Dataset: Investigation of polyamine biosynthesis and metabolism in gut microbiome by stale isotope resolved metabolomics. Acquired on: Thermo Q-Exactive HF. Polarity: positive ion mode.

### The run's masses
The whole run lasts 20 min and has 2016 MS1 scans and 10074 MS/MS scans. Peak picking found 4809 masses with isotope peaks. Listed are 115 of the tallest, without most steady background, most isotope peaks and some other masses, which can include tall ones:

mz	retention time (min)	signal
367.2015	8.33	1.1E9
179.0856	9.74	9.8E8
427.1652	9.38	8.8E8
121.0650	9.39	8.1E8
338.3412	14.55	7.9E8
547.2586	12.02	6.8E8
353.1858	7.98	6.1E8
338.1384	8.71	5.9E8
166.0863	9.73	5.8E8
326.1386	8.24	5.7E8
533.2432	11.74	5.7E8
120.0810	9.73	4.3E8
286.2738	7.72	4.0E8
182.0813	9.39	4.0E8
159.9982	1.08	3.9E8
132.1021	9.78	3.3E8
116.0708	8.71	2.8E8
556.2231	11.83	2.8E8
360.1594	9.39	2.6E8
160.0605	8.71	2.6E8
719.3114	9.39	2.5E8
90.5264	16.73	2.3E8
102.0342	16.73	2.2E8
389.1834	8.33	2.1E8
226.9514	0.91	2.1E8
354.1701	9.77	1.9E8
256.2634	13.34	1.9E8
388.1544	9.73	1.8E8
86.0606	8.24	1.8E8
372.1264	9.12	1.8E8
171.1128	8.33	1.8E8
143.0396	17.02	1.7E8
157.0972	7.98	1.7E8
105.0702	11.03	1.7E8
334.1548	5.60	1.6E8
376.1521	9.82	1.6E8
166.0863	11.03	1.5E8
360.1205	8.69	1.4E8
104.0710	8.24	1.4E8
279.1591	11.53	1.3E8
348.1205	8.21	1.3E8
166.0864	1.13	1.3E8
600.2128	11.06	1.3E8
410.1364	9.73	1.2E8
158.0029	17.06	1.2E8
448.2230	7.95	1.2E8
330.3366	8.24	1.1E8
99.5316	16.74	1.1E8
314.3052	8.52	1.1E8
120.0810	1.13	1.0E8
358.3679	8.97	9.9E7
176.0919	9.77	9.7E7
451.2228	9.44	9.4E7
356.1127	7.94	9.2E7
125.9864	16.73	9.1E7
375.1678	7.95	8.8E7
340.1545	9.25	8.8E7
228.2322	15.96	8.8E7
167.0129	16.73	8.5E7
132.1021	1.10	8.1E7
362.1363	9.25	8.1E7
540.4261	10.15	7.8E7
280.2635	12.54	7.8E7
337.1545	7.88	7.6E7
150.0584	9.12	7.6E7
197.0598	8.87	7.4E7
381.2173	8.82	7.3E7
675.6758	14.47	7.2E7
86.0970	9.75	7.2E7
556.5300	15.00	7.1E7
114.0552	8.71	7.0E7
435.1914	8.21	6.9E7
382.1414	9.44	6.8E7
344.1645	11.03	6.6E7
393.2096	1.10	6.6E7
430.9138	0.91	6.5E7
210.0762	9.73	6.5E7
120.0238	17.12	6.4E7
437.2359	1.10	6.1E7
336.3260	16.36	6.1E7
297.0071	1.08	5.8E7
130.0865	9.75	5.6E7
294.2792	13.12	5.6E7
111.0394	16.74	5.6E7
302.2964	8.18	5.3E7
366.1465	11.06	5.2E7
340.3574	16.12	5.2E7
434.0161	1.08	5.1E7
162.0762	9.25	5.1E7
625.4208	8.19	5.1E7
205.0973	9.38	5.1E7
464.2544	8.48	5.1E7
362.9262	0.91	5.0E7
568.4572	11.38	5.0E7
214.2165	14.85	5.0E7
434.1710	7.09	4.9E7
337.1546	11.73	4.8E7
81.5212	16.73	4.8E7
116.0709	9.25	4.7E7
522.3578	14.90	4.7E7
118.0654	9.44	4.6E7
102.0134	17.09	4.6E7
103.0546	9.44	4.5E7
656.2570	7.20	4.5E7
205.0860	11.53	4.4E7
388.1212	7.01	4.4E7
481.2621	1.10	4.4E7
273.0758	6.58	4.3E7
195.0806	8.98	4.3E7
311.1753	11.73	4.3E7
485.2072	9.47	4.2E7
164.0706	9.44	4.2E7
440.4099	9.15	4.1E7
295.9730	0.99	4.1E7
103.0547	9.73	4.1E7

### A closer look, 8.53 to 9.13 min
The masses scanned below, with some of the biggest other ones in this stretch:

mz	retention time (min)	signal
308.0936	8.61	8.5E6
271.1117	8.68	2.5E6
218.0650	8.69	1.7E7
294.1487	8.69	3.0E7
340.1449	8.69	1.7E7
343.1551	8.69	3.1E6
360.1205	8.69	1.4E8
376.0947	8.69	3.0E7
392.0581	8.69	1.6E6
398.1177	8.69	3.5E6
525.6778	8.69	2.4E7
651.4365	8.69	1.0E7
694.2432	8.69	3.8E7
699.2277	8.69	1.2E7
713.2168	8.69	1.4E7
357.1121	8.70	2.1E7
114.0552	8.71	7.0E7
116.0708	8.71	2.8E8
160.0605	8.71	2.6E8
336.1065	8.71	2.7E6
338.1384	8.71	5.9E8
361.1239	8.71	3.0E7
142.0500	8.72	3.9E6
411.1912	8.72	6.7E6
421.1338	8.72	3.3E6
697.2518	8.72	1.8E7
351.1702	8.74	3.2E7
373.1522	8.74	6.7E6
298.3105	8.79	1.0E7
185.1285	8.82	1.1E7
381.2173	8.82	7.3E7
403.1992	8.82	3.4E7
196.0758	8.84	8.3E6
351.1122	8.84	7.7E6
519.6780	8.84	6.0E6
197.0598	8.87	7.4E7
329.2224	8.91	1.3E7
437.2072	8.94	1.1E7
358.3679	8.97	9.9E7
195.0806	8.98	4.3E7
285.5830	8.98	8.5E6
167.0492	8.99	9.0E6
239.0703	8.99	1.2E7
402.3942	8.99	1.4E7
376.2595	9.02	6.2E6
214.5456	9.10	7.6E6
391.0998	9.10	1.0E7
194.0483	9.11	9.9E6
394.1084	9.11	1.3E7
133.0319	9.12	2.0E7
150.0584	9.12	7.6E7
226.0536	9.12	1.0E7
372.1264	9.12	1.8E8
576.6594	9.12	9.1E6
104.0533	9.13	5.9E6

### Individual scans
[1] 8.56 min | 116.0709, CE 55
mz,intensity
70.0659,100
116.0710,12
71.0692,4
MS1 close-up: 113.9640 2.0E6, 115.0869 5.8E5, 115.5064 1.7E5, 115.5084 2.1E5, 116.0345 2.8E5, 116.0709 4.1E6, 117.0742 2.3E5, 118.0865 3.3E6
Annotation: C5H10NO2+; most likely C5H9NO2 as [M+H]+. No structure assigned. Class: Carboxylic acids and derivatives.
Structure candidates for C5H9NO2 [M+H]+, most likely first:
  Proline, O=C(O)C1CCCN1: 45%
  not listed: 55%
Peaks:
  116.0710 C5H10NO2+ precursor
  70.0659 C4H8N+

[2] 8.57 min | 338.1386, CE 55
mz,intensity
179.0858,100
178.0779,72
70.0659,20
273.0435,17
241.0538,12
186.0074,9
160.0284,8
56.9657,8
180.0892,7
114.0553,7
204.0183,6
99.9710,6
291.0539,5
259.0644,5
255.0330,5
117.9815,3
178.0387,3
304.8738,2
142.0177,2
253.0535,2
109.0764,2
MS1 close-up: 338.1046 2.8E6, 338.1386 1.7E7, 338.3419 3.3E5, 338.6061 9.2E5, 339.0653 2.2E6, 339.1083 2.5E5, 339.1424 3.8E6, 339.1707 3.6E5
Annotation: Ion formula C20H20NO4+; adduct and structure open. Class: Fluorenes.
Peaks:
  179.0858 C14H11+
  178.0779 C14H10+•
  114.0553 C5H8NO2+
  70.0659 C4H8N+

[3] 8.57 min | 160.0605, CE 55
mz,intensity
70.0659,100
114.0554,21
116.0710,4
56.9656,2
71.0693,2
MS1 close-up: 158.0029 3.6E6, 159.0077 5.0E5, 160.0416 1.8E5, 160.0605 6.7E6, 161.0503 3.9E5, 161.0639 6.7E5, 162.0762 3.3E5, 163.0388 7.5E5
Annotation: Ion formula C6H10NO4+; adduct and structure open. Class: Carboxylic acids and derivatives.
Peaks:
  116.0710 C5H10NO2+
  114.0554 C5H8NO2+
  70.0659 C4H8N+

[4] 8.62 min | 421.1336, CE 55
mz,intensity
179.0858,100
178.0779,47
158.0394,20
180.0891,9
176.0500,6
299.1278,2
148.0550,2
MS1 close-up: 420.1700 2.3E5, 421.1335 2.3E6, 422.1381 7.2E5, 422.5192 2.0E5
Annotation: Tentative formulas, best first: C22H21N4O3S+, score 0.15. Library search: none.

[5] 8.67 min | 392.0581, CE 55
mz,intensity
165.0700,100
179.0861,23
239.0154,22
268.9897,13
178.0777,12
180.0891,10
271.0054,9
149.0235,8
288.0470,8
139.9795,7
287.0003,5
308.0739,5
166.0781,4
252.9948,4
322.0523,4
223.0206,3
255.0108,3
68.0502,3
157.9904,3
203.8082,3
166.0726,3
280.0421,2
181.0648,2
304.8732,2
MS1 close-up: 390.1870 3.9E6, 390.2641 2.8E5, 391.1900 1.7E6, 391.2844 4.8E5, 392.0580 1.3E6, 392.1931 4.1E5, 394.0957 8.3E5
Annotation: No formula scored well. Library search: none.

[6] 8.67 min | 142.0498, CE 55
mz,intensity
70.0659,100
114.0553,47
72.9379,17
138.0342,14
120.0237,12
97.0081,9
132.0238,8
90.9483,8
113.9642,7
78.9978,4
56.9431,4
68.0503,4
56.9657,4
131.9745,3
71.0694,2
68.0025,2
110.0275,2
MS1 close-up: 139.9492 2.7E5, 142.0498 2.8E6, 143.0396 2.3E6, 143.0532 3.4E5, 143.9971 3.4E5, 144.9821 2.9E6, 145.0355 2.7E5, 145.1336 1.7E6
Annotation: Ion formula C6H8NO3+; adduct and structure open.
Structure candidates, most likely first:
  pyrrolidine-1,2-dicarboxylic acid, O=C(O)C1CCCN1C(=O)O as [M+H-H2O]+: 19%
  5,6,7,7a-tetrahydropyrrolo[1,2-c][1,3]oxazole-1,3-dione, O=C1OC(=O)N2CCCC12 as [M+H]+: 5%
  not listed: 76%
Peaks:
  114.0553 C5H8NO2+
  70.0659 C4H8N+

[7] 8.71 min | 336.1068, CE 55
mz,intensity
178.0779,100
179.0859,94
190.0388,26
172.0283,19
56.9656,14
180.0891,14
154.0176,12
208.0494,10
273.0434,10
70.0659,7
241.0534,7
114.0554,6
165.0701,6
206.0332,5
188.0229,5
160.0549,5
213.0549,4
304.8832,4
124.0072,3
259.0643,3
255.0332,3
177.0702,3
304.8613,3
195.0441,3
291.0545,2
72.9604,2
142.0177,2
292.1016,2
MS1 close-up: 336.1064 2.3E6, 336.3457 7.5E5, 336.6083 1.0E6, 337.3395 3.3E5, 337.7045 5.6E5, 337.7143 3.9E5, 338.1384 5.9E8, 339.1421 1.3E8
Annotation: By mass alone: 114.0554 C5H8NO2+, 70.0659 C4H8N+. No formula scored well. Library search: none.

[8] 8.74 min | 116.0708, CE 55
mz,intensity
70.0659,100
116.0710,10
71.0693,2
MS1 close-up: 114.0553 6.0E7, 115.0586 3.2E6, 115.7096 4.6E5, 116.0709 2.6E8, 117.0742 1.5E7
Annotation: C5H9NO2, seen as [M+H]+; assigned to Proline, O=C(O)C1CCCN1.
Structure candidates for C5H9NO2 [M+H]+, most likely first:
  Proline, O=C(O)C1CCCN1: 92%
  not listed: 8%
Peaks:
  116.0710 C5H10NO2+ precursor
  70.0659 C4H8N+ pyrrolinium (proline/pyrrolidine immonium)

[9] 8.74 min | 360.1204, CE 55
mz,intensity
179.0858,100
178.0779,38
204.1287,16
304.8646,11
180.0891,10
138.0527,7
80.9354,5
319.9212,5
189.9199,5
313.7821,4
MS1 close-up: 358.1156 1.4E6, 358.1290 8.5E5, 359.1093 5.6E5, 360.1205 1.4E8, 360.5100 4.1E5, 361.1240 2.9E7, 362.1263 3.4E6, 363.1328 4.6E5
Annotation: Comes out with scan 2, and the two masses fit one molecule, C20H19NO4, as [M+H]+ there and [M+Na]+ here. So this ion is probably C20H19NNaO4+.
Peaks:
  179.0858 C14H11+
  178.0779 C14H10+•
  138.0527 C5H9NNaO2+

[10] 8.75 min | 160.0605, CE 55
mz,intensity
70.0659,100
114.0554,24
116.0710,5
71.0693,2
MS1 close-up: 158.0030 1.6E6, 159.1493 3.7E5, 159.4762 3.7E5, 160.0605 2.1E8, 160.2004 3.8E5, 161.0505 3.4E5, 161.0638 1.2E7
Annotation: C6H10NO4+; most likely C6H9NO4 as [M+H]+. No structure assigned.
Structure candidates for C6H9NO4 [M+H]+, most likely first:
  pyrrolidine-1,2-dicarboxylic acid, O=C(O)C1CCCN1C(=O)O: 43%
  O=COC(=O)OC1CCCN1 (in silico): 3%
  not listed: 54%
Peaks:
  116.0710 C5H10NO2+
  114.0554 C5H8NO2+
  70.0659 C4H8N+

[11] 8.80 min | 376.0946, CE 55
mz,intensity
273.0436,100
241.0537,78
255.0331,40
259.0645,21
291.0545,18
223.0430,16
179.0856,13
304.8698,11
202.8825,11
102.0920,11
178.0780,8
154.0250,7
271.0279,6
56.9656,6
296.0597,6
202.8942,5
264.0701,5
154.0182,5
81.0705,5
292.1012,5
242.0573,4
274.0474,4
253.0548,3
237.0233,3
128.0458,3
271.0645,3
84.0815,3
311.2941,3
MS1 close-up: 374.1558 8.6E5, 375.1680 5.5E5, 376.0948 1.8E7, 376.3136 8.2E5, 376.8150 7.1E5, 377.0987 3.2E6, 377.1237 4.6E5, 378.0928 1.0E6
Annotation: Appears at about the same time as scan 9, and together they fit one molecule, C20H19NO4, as [M+Na]+ there and [M+K]+ here. That would make the ion C20H19KNO4+.

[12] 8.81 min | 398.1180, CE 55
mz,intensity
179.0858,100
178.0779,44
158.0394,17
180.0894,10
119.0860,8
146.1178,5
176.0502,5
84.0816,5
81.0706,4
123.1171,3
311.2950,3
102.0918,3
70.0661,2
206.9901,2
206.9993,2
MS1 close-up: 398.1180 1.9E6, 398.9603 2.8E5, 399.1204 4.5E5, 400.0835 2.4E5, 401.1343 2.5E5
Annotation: By mass alone: 146.1178 C7H16NO2+, 119.0860 C9H11+. No formula scored well. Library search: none.

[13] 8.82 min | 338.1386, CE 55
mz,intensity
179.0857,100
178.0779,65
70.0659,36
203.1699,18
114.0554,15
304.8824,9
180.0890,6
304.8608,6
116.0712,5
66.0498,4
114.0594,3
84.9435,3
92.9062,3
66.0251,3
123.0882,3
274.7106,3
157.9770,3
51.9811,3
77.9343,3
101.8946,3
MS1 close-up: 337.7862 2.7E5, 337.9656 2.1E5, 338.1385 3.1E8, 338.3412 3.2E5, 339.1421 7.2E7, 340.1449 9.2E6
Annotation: Appears at about the same time as scan 9, and together they fit one molecule, C20H19NO4, as [M+Na]+ there and [M+H]+ here. The ion is then C20H20NO4+.
Peaks:
  179.0857 C14H11+
  178.0779 C14H10+•
  116.0712 C5H10NO2+
  114.0554 C5H8NO2+
  70.0659 C4H8N+

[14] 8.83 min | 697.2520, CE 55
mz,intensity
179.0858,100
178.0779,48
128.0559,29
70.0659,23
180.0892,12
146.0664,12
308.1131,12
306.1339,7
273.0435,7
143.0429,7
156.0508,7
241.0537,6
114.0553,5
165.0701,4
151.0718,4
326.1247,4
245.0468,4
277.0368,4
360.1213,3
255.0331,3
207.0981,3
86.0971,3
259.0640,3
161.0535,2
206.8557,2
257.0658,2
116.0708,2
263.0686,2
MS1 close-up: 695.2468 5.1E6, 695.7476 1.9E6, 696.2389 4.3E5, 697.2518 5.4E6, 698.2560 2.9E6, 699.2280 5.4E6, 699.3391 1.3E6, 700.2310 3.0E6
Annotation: Comes out with scan 9, and together they fit one molecule, C20H19NO4, as [M+Na]+ there and [2M+Na]+ here. That would make the ion C40H38N2NaO8+.
Peaks:
  326.1247 C15H20NO7+
  179.0858 C14H11+
  178.0779 C14H10+•
  165.0701 C13H9+
  156.0508 C3H10NO6+
  151.0718 C4H11N2O4+
  143.0429 C3H8N2NaO3+
  114.0553 C5H8NO2+
  70.0659 C4H8N+

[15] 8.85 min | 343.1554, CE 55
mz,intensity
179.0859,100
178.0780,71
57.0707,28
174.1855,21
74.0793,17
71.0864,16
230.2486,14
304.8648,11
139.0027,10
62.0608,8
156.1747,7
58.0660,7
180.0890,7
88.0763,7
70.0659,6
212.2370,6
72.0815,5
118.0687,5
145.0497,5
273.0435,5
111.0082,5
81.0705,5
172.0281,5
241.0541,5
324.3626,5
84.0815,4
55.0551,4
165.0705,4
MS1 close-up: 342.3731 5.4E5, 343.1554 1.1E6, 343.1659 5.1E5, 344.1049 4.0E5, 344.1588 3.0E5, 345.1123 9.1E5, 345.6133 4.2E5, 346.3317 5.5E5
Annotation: By mass alone: 88.0763 C4H10NO+, 72.0815 C4H10N+, 71.0864 C5H11+, 70.0659 C4H8N+, 62.0608 C2H8NO+. Tentative formulas, best first: C21H19N4O+, score 0.36. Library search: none.

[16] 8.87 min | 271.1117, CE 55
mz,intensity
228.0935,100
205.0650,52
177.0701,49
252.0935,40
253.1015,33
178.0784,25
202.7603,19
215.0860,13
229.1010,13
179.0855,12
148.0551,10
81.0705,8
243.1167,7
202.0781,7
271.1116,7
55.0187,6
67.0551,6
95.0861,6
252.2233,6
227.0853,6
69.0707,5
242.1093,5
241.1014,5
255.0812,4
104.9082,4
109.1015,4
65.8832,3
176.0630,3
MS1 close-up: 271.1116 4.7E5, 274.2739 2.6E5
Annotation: Ion formula probably C20H15O+.
Peaks:
  271.1116 C20H15O+ precursor
  253.1015 C20H13+
  241.1014 C19H13+
  228.0935 C18H12+•
  215.0860 C17H11+
  205.0650 C15H9O+
  179.0855 C14H11+
  178.0784 C14H10+•
  177.0701 C14H9+
  67.0551 C5H7+
  55.0187 C3H3O+

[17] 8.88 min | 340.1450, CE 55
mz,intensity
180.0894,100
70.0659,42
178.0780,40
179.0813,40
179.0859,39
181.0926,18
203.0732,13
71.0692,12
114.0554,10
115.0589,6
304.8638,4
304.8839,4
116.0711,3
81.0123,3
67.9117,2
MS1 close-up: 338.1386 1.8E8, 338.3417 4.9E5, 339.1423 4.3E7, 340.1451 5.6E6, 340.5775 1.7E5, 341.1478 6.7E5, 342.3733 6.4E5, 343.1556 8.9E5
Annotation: By mass alone: 114.0554 C5H8NO2+, 70.0659 C4H8N+. Commonly read as 70.0659 (proline immonium), though other structures fit. No formula scored well. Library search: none.

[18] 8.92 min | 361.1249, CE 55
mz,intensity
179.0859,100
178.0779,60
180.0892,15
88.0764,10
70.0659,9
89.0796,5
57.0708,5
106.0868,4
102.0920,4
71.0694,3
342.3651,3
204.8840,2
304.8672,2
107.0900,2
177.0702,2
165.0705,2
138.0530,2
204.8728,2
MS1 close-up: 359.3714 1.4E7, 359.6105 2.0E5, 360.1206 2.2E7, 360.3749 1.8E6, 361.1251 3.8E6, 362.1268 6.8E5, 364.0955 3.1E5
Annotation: By mass alone: 88.0764 C4H10NO+, 70.0659 C4H8N+. No formula scored well. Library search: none.

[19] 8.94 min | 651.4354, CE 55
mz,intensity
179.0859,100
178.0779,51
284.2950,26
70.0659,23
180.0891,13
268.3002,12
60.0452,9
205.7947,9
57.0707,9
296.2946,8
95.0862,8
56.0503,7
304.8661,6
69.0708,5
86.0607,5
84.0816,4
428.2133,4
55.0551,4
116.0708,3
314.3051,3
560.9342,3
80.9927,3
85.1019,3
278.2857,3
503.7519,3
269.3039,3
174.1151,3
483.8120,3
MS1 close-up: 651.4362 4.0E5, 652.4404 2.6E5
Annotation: By mass alone: 95.0862 C7H11+, 86.0607 C4H8NO+, 70.0659 C4H8N+, 56.0503 C3H6N+. Commonly read as 70.0659 (proline immonium), though other structures fit. No formula scored well. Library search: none.

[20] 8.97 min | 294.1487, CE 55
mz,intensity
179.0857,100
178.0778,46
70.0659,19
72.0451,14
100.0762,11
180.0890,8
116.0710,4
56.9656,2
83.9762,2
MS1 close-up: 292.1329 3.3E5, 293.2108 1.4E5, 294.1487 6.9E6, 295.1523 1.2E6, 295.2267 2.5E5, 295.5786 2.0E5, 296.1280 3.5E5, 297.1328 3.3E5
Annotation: Tentatively 9H-fluoren-9-ylmethyl pyrrolidine-2-carboxylate, O=C(OCC1c2ccccc2-c2ccccc21)C1CCCN1 (C19H19NO2, [M+H]+).
Structure candidates for C19H19NO2 [M+H]+, most likely first:
  9H-fluoren-9-ylmethyl pyrrolidine-2-carboxylate, O=C(OCC1c2ccccc2-c2ccccc21)C1CCCN1: 51%
  not listed: 49%
Peaks:
  179.0857 C14H11+
  178.0778 C14H10+•
  100.0762 C5H10NO+
  72.0451 C3H6NO+
  70.0659 C4H8N+

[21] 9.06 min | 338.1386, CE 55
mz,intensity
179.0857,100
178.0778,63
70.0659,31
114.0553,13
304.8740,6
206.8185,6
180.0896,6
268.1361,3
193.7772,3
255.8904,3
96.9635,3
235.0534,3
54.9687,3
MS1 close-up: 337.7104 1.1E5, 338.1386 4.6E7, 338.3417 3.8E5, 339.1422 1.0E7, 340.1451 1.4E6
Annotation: This mass peaks at the same time as that of scan 9, and together they fit one molecule, C20H19NO4, as [M+Na]+ there and [M+H]+ here. That would make the ion C20H20NO4+.
Peaks:
  179.0857 C14H11+
  178.0778 C14H10+•
  114.0553 C5H8NO2+
  70.0659 C4H8N+

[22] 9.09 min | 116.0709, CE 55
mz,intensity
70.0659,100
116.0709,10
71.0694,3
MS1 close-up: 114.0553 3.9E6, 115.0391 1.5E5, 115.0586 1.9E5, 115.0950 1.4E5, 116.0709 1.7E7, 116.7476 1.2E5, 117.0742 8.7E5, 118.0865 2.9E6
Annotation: C5H9NO2, seen as [M+H]+; assigned to Proline, O=C(O)C1CCCN1. Class: Carboxylic acids and derivatives.
Structure candidates for C5H9NO2 [M+H]+, most likely first:
  Proline, O=C(O)C1CCCN1: 92%
  not listed: 8%
Peaks:
  116.0709 C5H10NO2+ precursor
  70.0659 C4H8N+ pyrrolinium (proline/pyrrolidine immonium)

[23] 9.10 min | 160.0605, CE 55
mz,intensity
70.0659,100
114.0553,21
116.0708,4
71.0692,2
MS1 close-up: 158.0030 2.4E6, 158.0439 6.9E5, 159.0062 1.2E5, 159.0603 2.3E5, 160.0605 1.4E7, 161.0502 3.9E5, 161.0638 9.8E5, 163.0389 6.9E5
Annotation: C6H10NO4+; most likely C6H9NO4 as [M+H]+. No structure assigned.
Structure candidates for C6H9NO4 [M+H]+, most likely first:
  pyrrolidine-1,2-dicarboxylic acid, O=C(O)C1CCCN1C(=O)O: 43%
  O=COC(=O)OC1CCCN1 (in silico): 3%
  not listed: 54%
Peaks:
  114.0553 C5H8NO2+
  70.0659 C4H8N+

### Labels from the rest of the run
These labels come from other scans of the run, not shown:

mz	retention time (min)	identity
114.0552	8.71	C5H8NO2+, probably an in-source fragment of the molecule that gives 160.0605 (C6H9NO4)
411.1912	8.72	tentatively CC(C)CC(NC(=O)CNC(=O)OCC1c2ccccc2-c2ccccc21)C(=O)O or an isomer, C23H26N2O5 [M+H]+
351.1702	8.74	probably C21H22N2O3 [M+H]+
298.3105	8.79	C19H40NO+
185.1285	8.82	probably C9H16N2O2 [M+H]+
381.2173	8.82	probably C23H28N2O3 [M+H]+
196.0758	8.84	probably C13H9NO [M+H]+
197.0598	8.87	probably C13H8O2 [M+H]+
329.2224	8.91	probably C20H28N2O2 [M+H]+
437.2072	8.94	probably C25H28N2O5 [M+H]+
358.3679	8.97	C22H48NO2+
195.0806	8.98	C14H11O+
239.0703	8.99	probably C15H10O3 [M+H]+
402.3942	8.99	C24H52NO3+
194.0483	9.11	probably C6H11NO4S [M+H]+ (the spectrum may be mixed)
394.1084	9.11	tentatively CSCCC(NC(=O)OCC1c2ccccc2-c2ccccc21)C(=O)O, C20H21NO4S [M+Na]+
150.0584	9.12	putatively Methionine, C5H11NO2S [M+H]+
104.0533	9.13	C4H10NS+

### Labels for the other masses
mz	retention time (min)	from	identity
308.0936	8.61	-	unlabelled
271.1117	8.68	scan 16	tentatively C20H15O+
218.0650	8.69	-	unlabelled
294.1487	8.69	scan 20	tentatively 9H-fluoren-9-ylmethyl pyrrolidine-2-carboxylate, C19H19NO2 [M+H]+
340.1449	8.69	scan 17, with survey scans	probably an isotope peak of 338.1384
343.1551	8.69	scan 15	unlabelled
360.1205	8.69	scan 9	probably C20H19NO4 [M+Na]+
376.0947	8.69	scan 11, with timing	probably [M+K]+ of the molecule that gives 360.1205 (C20H19NO4)
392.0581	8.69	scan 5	unlabelled
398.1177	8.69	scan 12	unlabelled
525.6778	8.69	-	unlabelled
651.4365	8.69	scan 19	unlabelled
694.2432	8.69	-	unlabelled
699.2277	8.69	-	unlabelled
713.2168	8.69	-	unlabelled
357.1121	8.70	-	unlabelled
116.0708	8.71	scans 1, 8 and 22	Proline, C5H9NO2 [M+H]+
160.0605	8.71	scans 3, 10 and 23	probably C6H9NO4 [M+H]+
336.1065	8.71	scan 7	unlabelled
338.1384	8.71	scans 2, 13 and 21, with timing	probably [M+H]+ of the molecule that gives 360.1205 (C20H19NO4)
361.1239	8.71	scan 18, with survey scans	probably an isotope peak of 360.1205
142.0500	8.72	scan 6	C6H8NO3+
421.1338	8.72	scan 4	unlabelled
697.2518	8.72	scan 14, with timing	probably [2M+Na]+ of the molecule that gives 360.1205 (C20H19NO4)
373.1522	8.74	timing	probably [M+Na]+ of the molecule that gives 351.1702 (C21H22N2O3)
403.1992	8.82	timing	probably [M+Na]+ of the molecule that gives 381.2173 (C23H28N2O3)
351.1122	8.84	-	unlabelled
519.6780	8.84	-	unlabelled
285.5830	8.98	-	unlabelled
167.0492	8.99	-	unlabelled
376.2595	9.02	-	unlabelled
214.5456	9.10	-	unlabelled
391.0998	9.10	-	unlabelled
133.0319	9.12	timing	probably [M+H-NH3]+ of the molecule that gives 150.0584 (putatively Methionine)
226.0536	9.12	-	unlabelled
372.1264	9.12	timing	probably [M+H]+ of the molecule that gives 394.1084 (tentatively CSCCC(NC(=O)OCC1c2ccccc2-c2ccccc21)C(=O)O)
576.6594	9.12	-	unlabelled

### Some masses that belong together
- At 8.69 min, 4 masses probably come from one molecule, C20H19NO4: 360.1205 [M+Na]+, 338.1384 [M+H]+, 376.0947 [M+K]+ and 697.2518 [2M+Na]+.
- At 8.71 min, 2 masses probably come from one molecule, C6H9NO4: 160.0605 [M+H]+ and 114.0552 fragment.
- At 8.74 min, 2 masses probably come from one molecule, C21H22N2O3: 351.1702 [M+H]+ and 373.1522 [M+Na]+.
- At 8.82 min, 2 masses probably come from one molecule, C23H28N2O3: 381.2173 [M+H]+ and 403.1992 [M+Na]+.
- At 9.11 min, 2 masses probably come from one molecule, tentatively CSCCC(NC(=O)OCC1c2ccccc2-c2ccccc21)C(=O)O (C20H21NO4S): 394.1084 [M+Na]+ and 372.1264 [M+H]+.
- At 9.12 min, 2 masses probably come from one molecule, putatively Methionine (C5H11NO2S): 150.0584 [M+H]+ and 133.0319 [M+H-NH3]+.